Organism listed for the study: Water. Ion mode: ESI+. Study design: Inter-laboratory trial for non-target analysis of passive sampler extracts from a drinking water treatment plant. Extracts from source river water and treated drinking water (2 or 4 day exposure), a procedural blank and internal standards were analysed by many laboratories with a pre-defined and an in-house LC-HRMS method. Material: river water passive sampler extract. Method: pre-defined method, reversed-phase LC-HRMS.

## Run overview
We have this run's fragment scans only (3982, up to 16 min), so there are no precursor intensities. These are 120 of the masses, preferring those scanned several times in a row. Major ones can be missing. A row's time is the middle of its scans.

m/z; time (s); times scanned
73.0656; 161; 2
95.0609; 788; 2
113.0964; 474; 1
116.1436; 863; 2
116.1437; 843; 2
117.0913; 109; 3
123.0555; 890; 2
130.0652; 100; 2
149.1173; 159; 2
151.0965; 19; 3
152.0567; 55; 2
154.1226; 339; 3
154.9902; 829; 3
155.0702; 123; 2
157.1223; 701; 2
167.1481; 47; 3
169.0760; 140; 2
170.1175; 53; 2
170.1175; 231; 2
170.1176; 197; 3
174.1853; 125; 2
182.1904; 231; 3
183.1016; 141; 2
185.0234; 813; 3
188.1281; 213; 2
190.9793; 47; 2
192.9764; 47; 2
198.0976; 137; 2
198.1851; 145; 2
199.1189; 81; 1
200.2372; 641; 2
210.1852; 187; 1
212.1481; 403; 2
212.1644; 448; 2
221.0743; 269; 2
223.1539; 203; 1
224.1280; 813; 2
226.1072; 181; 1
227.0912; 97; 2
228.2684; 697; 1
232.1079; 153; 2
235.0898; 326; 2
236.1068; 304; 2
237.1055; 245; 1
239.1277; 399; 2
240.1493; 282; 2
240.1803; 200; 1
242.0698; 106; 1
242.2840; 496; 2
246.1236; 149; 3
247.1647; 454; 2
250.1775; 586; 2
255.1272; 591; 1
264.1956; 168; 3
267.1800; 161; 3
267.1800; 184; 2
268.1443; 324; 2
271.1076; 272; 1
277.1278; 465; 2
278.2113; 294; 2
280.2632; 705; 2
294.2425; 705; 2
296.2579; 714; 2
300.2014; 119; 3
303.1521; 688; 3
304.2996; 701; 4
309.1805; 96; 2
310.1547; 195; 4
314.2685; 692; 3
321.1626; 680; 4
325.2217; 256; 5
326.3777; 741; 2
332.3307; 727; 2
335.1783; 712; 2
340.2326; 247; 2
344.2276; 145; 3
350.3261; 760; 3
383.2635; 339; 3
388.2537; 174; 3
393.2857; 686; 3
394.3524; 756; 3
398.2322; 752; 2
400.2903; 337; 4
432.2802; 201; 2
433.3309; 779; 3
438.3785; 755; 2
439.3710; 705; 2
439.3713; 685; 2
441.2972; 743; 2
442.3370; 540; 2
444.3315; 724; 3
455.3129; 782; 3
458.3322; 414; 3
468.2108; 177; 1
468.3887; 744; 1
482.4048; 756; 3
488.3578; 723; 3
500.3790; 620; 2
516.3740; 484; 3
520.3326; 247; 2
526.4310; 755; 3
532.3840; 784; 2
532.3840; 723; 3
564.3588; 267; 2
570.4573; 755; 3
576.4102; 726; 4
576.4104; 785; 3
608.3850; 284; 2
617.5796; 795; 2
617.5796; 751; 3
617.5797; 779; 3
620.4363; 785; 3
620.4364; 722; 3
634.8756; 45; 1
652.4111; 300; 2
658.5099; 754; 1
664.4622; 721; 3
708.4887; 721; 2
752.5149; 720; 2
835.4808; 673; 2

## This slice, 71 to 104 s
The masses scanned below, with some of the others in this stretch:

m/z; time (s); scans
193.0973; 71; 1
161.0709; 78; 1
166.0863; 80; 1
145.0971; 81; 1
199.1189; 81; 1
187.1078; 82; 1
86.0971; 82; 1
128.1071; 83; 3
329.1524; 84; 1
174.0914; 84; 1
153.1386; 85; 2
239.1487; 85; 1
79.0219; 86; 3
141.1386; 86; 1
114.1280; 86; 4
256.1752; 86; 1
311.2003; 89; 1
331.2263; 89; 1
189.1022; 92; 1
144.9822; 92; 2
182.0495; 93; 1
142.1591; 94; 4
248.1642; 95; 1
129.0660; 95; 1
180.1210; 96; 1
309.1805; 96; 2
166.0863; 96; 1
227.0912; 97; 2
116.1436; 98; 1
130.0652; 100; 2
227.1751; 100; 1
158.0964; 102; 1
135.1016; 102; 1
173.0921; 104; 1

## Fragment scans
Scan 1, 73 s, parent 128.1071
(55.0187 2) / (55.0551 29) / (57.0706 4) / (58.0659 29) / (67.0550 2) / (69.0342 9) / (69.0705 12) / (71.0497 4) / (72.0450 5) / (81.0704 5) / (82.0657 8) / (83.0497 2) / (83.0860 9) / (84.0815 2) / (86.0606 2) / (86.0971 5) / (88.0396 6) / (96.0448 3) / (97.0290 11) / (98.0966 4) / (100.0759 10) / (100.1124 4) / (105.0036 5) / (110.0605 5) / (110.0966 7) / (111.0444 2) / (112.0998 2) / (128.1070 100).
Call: Composition C7H14NO+; not identified further. (p = 0.99).
Peak formulas, by exact mass:
128.1070: precursor
110.0966: C7H12N+ loss of H2O
100.1124: C6H14N+ loss of CO
100.0759: C5H10NO+ loss of C2H4
98.0966: C6H12N+ loss of CH2O
86.0971: C5H12N+ loss of C2H2O
86.0606: C4H8NO+ loss of C3H6
84.0815: C5H10N+ loss of C2H4O
83.0860: C6H11+ loss of CH3NO
83.0497: C5H7O+ loss of C2H7N
82.0657: C5H8N+ loss of C2H6O
81.0704: C6H9+ loss of CH5NO
72.0450: C3H6NO+ loss of C4H8
71.0497: C4H7O+ loss of C3H7N
69.0705: C5H9+ loss of C2H5NO
69.0342: C4H5O+ loss of C3H9N
67.0550: C5H7+ loss of C2H7NO
58.0659: C3H8N+ loss of C4H6O
57.0706: C4H9+ loss of C3H5NO
55.0551: C4H7+ loss of C3H7NO
55.0187: C3H3O+ loss of C4H11N

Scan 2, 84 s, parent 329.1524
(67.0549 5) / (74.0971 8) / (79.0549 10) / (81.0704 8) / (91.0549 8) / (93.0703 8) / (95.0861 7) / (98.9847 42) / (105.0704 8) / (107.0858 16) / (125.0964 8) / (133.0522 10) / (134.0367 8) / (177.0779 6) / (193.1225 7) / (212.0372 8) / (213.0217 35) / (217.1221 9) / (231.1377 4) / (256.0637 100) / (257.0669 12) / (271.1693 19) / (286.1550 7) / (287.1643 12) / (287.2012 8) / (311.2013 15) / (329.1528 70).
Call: [M+H]+ of C15H24N2O4S, probably tiapride, CCN(CC)CCNC(=O)c1cc(S(C)(=O)=O)ccc1OC. (p = 0.87). Class: Benzene and substituted derivatives.
Peak formulas, by exact mass:
329.1528: precursor
256.0637: C11H14NO4S+ (*CCNC(=O)c1cc(S(C)(=O)=O)ccc1OC)
231.1377: C15H19O2+
217.1221: C14H17O2+
213.0217: C9H9O4S+ (*C(=O)c1cc(S(C)(=O)=O)ccc1OC)
212.0372: C9H10NO3S+
193.1225: C12H17O2+
125.0964: C8H13O+
107.0858: C8H11+
105.0704: C8H9+
95.0861: C7H11+
93.0703: C7H9+
91.0549: C7H7+
81.0704: C6H9+
79.0549: C6H7+
74.0971: C4H12N+ (*N(CC)CC)
67.0549: C5H7+
Candidates for C15H24N2O4S [M+H]+, with the chance of each:
tiapride, CCN(CC)CCNC(=O)c1cc(S(C)(=O)=O)ccc1OC 87%
none of these 13%

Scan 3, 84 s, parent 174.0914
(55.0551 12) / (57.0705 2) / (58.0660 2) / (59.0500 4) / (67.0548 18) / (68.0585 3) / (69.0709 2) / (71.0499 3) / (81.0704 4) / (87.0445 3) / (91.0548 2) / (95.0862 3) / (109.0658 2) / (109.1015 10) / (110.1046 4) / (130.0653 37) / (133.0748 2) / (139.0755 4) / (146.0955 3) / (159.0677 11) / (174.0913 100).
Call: Composition C11H12NO+; not identified further. (p = 0.93).
Peak formulas, by exact mass:
174.0913: precursor
159.0677: C10H9NO+•
130.0653: C9H8N+ loss of C2H4O
109.0658: C7H9O+ loss of C4H3N
91.0548: C7H7+ loss of C4H5NO
81.0704: C6H9+ loss of C5H3NO
71.0499: C4H7O+
69.0709: C5H9+
67.0548: C5H7+
59.0500: C3H7O+
58.0660: C3H8N+
55.0551: C4H7+

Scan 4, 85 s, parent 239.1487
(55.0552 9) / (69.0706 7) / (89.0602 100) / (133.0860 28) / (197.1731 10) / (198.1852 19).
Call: C10H23O6+; most likely C10H22O6 as [M+H]+. No structure assigned. (p = 0.97).
Peak formulas, by exact mass:
133.0860: C6H13O3+
89.0602: C4H9O2+
69.0706: C5H9+
55.0552: C4H7+
Candidates for C10H22O6 [M+H]+, with the chance of each:
pentaethylene glycol, OCCOCCOCCOCCOCCO 44%
none of these 56%

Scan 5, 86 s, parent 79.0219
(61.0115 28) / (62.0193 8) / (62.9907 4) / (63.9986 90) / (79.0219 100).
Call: Best ion formula, uncertain: C2H7OS+. (p = 0.90).
Peak formulas, by exact mass:
79.0219: precursor
62.9907: CH3OS+ loss of CH4
61.0115: C2H5S+ loss of H2O
Candidates for C2H6OS [M+H]+, with the chance of each:
Dimethyl sulfoxide, C[S+](C)[O-] 31%
2-Mercaptoethanol, OCCS 4%
none of these 65%

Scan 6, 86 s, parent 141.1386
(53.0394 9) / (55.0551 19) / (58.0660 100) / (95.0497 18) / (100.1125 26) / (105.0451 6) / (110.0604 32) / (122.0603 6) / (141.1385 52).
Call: C8H17N2+; most likely C8H16N2 as [M+H]+. No structure assigned. (p = 0.81).
Peak formulas, by exact mass:
141.1385: precursor
100.1125: C6H14N+ loss of C2H3N
58.0660: C3H8N+ loss of C5H9N
55.0551: C4H7+ loss of C4H10N2
53.0394: C4H5+ loss of C4H12N2

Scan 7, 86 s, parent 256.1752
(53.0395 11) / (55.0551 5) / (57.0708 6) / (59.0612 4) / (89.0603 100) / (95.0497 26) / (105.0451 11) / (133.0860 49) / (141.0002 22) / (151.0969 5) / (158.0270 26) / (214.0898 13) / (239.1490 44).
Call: Appears at about the same time as scan 4, and the two masses fit one molecule, C10H22O6, as [M+H]+ there and [M+NH4]+ here. [M+NH4]+ of C10H22O6, probably pentaethylene glycol, OCCOCCOCCOCCOCCO. (p = 0.84). Class: Organooxygen compounds.
Peak formulas, by exact mass:
239.1490: C10H23O6+ loss of NH3
151.0969: C6H15O4+ (*OCCOCCOCCO)
133.0860: C6H13O3+ (*CCOCCOCCO)
95.0497: C6H7O+
89.0603: C4H9O2+ (*CCOCCO)
57.0708: C4H9+
55.0551: C4H7+
53.0395: C4H5+
Candidates for C10H22O6 [M+NH4]+, with the chance of each:
pentaethylene glycol, OCCOCCOCCOCCOCCO 84%
none of these 16%

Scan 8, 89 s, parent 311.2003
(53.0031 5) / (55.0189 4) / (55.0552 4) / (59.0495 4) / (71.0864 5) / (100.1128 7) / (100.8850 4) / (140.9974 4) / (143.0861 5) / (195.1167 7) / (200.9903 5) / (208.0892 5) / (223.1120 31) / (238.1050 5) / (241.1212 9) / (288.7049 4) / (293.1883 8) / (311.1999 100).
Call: [M+H]+ of C21H26O2, probably Cannabinol, CCCCCc1cc(O)c2c(c1)OC(C)(C)c1ccc(C)cc1-2. This scan alone may not settle the call. (p = 0.75).
Peak formulas, by exact mass:
311.1999: precursor
223.1120: C16H15O+ loss of C5H12O
208.0892: C15H12O+•
195.1167: C15H15+
143.0861: C11H11+
71.0864: C5H11+ (*CCCCC)
59.0495: C3H7O+
55.0552: C4H7+
55.0189: C3H3O+
53.0031: C3HO+
Candidates for C21H26O2 [M+H]+, with the chance of each:
Cannabinol, CCCCCc1cc(O)c2c(c1)OC(C)(C)c1ccc(C)cc1-2 75%
none of these 25%

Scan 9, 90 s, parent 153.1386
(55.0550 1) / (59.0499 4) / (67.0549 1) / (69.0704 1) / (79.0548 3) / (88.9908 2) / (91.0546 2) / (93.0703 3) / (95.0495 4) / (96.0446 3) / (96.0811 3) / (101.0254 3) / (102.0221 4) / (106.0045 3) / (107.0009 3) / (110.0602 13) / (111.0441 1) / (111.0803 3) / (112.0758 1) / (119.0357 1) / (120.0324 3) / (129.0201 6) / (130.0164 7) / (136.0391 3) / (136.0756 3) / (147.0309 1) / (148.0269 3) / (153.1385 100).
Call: Best ion formula, uncertain: C9H17N2+. This spectrum alone may not be enough to confirm it.

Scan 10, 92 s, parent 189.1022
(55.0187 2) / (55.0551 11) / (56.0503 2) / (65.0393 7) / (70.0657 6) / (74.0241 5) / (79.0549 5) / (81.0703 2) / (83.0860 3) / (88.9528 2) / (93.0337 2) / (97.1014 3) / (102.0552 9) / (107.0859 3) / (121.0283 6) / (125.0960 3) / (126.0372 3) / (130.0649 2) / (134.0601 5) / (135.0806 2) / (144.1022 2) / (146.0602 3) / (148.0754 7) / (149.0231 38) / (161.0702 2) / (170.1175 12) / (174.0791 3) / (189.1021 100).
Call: Best ion formula, uncertain: C11H13N2O+. This spectrum alone may not be enough to confirm it.

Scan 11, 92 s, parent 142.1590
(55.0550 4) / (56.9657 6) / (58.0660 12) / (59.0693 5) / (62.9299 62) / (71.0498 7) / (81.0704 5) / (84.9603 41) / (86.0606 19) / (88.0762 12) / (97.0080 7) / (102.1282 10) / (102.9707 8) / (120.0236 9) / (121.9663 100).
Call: Composition C9H20N+; not identified further. This scan alone may not settle the call. Much of the strong signal is not assigned to this ion.

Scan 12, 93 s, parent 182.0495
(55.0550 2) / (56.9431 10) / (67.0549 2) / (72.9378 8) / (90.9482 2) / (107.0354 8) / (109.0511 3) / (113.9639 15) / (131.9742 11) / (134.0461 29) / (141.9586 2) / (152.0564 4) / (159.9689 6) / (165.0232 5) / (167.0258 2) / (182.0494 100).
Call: Tentatively 6-Methylthioguanine, CSc1nc(N)nc2[nH]cnc12 or a related isomer (C6H7N5S, [M+H]+).

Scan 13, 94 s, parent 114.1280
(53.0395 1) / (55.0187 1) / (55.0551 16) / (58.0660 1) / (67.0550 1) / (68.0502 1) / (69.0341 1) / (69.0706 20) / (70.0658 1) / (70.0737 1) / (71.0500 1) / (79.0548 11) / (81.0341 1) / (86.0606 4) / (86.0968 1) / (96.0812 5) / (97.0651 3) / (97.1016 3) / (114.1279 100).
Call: Composition C7H16N+; not identified further. (p = 1.00).
Peak formulas, by exact mass:
114.1279: precursor
97.1016: C7H13+ loss of NH3
86.0968: C5H12N+ loss of C2H4
70.0658: C4H8N+ loss of C3H8
69.0706: C5H9+ loss of C2H7N
58.0660: C3H8N+ loss of C4H8
55.0551: C4H7+ loss of C3H9N
53.0395: C4H5+

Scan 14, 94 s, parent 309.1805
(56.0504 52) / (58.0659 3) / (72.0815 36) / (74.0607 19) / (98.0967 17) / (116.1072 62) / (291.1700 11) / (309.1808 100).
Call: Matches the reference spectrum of Diacetolol. Formula C16H24N2O4, ion [M+H]+, structure CC(=O)Nc1ccc(OCC(O)CNC(C)C)c(C(C)=O)c1.
Peak formulas, by exact mass:
309.1808: precursor
291.1700: C16H23N2O3+ loss of H2O
116.1072: C6H14NO+ (*CC(O)CNC(C)C)
98.0967: C6H12N+
74.0607: C3H8NO+
72.0815: C4H10N+ (*CNC(C)C)
58.0659: C3H8N+
56.0504: C3H6N+

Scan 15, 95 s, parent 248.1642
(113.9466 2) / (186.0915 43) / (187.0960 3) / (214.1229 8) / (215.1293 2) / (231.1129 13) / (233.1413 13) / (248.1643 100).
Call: Composition C15H22NO2+; not identified further. (p = 0.96).
Peak formulas, by exact mass:
248.1643: precursor
233.1413: C14H19NO2+•
214.1229: C14H16NO+
186.0915: C12H12NO+

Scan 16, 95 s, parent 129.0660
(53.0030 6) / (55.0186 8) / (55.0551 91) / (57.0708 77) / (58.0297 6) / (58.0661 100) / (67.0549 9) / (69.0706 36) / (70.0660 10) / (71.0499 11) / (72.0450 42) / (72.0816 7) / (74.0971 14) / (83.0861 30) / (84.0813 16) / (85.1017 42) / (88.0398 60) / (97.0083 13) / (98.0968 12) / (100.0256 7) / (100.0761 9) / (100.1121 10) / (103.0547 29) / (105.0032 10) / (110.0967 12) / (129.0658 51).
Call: Best ion formula, uncertain: C5H9N2O2+. (p = 0.84).
Peak formulas, by exact mass:
129.0658: precursor
88.0398: C3H6NO2+ loss of C2H3N
72.0450: C3H6NO+ loss of C2H3NO
71.0499: C4H7O+ loss of CH2N2O
70.0660: C4H8N+ loss of CHNO2
58.0661: C3H8N+ loss of C2HNO2
58.0297: C2H4NO+ loss of C3H5NO
57.0708: C4H9+ loss of CN2O2
55.0551: C4H7+ loss of CH2N2O2
55.0186: C3H3O+ loss of C2H6N2O
53.0030: C3HO+ loss of C2H8N2O

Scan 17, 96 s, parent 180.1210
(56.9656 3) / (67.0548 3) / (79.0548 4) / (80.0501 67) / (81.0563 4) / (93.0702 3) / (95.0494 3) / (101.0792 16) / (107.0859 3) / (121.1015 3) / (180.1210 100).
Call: Unknown.

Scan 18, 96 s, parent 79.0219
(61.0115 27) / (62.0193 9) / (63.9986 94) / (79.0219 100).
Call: Best ion formula, uncertain: C2H7OS+. (p = 0.90).
Peak formulas, by exact mass:
79.0219: precursor
61.0115: C2H5S+ loss of H2O
Candidates for C2H6OS [M+H]+, with the chance of each:
Dimethyl sulfoxide, C[S+](C)[O-] 31%
2-Mercaptoethanol, OCCS 4%
none of these 65%

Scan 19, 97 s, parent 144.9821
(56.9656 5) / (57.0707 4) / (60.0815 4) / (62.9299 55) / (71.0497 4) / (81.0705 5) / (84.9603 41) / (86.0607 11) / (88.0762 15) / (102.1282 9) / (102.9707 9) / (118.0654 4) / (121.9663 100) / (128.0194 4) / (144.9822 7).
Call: Reads as iron adduct ion (FeC3H7NO2+). (p = 0.97)

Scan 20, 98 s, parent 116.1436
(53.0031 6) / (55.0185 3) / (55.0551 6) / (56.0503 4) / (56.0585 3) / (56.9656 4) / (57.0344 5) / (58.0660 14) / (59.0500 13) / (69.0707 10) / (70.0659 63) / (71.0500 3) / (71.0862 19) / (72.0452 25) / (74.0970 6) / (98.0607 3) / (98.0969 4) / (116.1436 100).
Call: Best ion formula, uncertain: C7H18N+. This spectrum alone may not be enough to confirm it.

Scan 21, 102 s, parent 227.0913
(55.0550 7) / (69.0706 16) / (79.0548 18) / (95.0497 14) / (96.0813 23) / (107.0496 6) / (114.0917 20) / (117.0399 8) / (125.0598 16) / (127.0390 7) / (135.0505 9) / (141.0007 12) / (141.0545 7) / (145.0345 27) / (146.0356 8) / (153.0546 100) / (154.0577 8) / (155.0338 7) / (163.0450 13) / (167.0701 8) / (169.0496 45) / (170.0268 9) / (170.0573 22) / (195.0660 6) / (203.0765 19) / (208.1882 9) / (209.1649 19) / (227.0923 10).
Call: C11H15O5+; most likely C11H14O5 as [M+H]+. No structure assigned. (p = 0.92).
Peak formulas, by exact mass:
227.0923: precursor
195.0660: C10H11O4+ loss of CH4O
170.0573: C8H10O4+•
169.0496: C8H9O4+ loss of C3H6O
167.0701: C9H11O3+ loss of C2H4O2
155.0338: C7H7O4+ loss of C4H8O
153.0546: C8H9O3+ loss of C3H6O2
141.0545: C7H9O3+ loss of C4H6O2
127.0390: C6H7O3+
125.0598: C7H9O2+
107.0496: C7H7O+
95.0497: C6H7O+
79.0548: C6H7+
69.0706: C5H9+
55.0550: C4H7+
Candidates for C11H14O5 [M+H]+, with the chance of each:
2,6-dimethoxy-1-acetonylquinol, COC1=CC(=O)C=C(OC)C1(O)CC(C)=O 46%
none of these 54%

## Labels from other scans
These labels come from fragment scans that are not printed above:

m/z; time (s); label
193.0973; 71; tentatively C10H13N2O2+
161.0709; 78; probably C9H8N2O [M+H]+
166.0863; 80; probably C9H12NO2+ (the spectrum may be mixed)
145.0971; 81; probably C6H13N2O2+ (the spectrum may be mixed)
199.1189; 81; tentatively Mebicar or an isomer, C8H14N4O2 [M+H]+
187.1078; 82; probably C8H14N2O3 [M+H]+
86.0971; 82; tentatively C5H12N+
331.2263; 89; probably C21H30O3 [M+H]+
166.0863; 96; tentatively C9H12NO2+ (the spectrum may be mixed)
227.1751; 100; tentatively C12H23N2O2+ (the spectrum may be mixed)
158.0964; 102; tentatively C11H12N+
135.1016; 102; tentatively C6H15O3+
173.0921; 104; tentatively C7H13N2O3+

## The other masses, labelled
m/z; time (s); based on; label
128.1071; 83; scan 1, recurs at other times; C7H14NO+ (perhaps background, or a peak's tail)
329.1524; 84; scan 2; likely tiapride, C15H24N2O4S [M+H]+
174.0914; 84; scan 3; C11H12NO+
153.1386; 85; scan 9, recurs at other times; tentatively C9H17N2+ (perhaps background, or a peak's tail)
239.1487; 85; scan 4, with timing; probably [M+H]+ of the molecule that gives 256.1752 (likely pentaethylene glycol), usually a lab contaminant
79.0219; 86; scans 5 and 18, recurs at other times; tentatively C2H7OS+ (perhaps background, or a peak's tail)
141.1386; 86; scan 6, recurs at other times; probably C8H16N2 [M+H]+ (perhaps background, or a peak's tail)
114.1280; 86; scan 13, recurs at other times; C7H16N+ (perhaps background, or a peak's tail)
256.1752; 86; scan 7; likely pentaethylene glycol, C10H22O6 [M+NH4]+, usually a lab contaminant
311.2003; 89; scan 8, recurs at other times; likely Cannabinol, C21H26O2 [M+H]+ (perhaps background, or a peak's tail)
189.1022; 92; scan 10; tentatively C11H13N2O+
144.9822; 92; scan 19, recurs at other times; probably an iron adduct ion (perhaps background, or a peak's tail)
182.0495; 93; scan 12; tentatively 6-Methylthioguanine or an isomer, C6H7N5S [M+H]+
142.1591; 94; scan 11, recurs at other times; probably C9H20N+ (the spectrum may be mixed) (perhaps background, or a peak's tail)
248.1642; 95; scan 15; C15H22NO2+
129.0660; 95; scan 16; tentatively C5H9N2O2+
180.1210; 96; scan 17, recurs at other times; unknown (perhaps background, or a peak's tail)
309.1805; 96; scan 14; putatively Diacetolol, C16H24N2O4 [M+H]+
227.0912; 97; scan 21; probably C11H14O5 [M+H]+
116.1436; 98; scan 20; tentatively C7H18N+
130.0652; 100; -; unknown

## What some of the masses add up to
- At 86 s, 2 masses probably come from one molecule, likely pentaethylene glycol (C10H22O6), usually a lab contaminant: 256.1752 [M+NH4]+ and 239.1487 [M+H]+.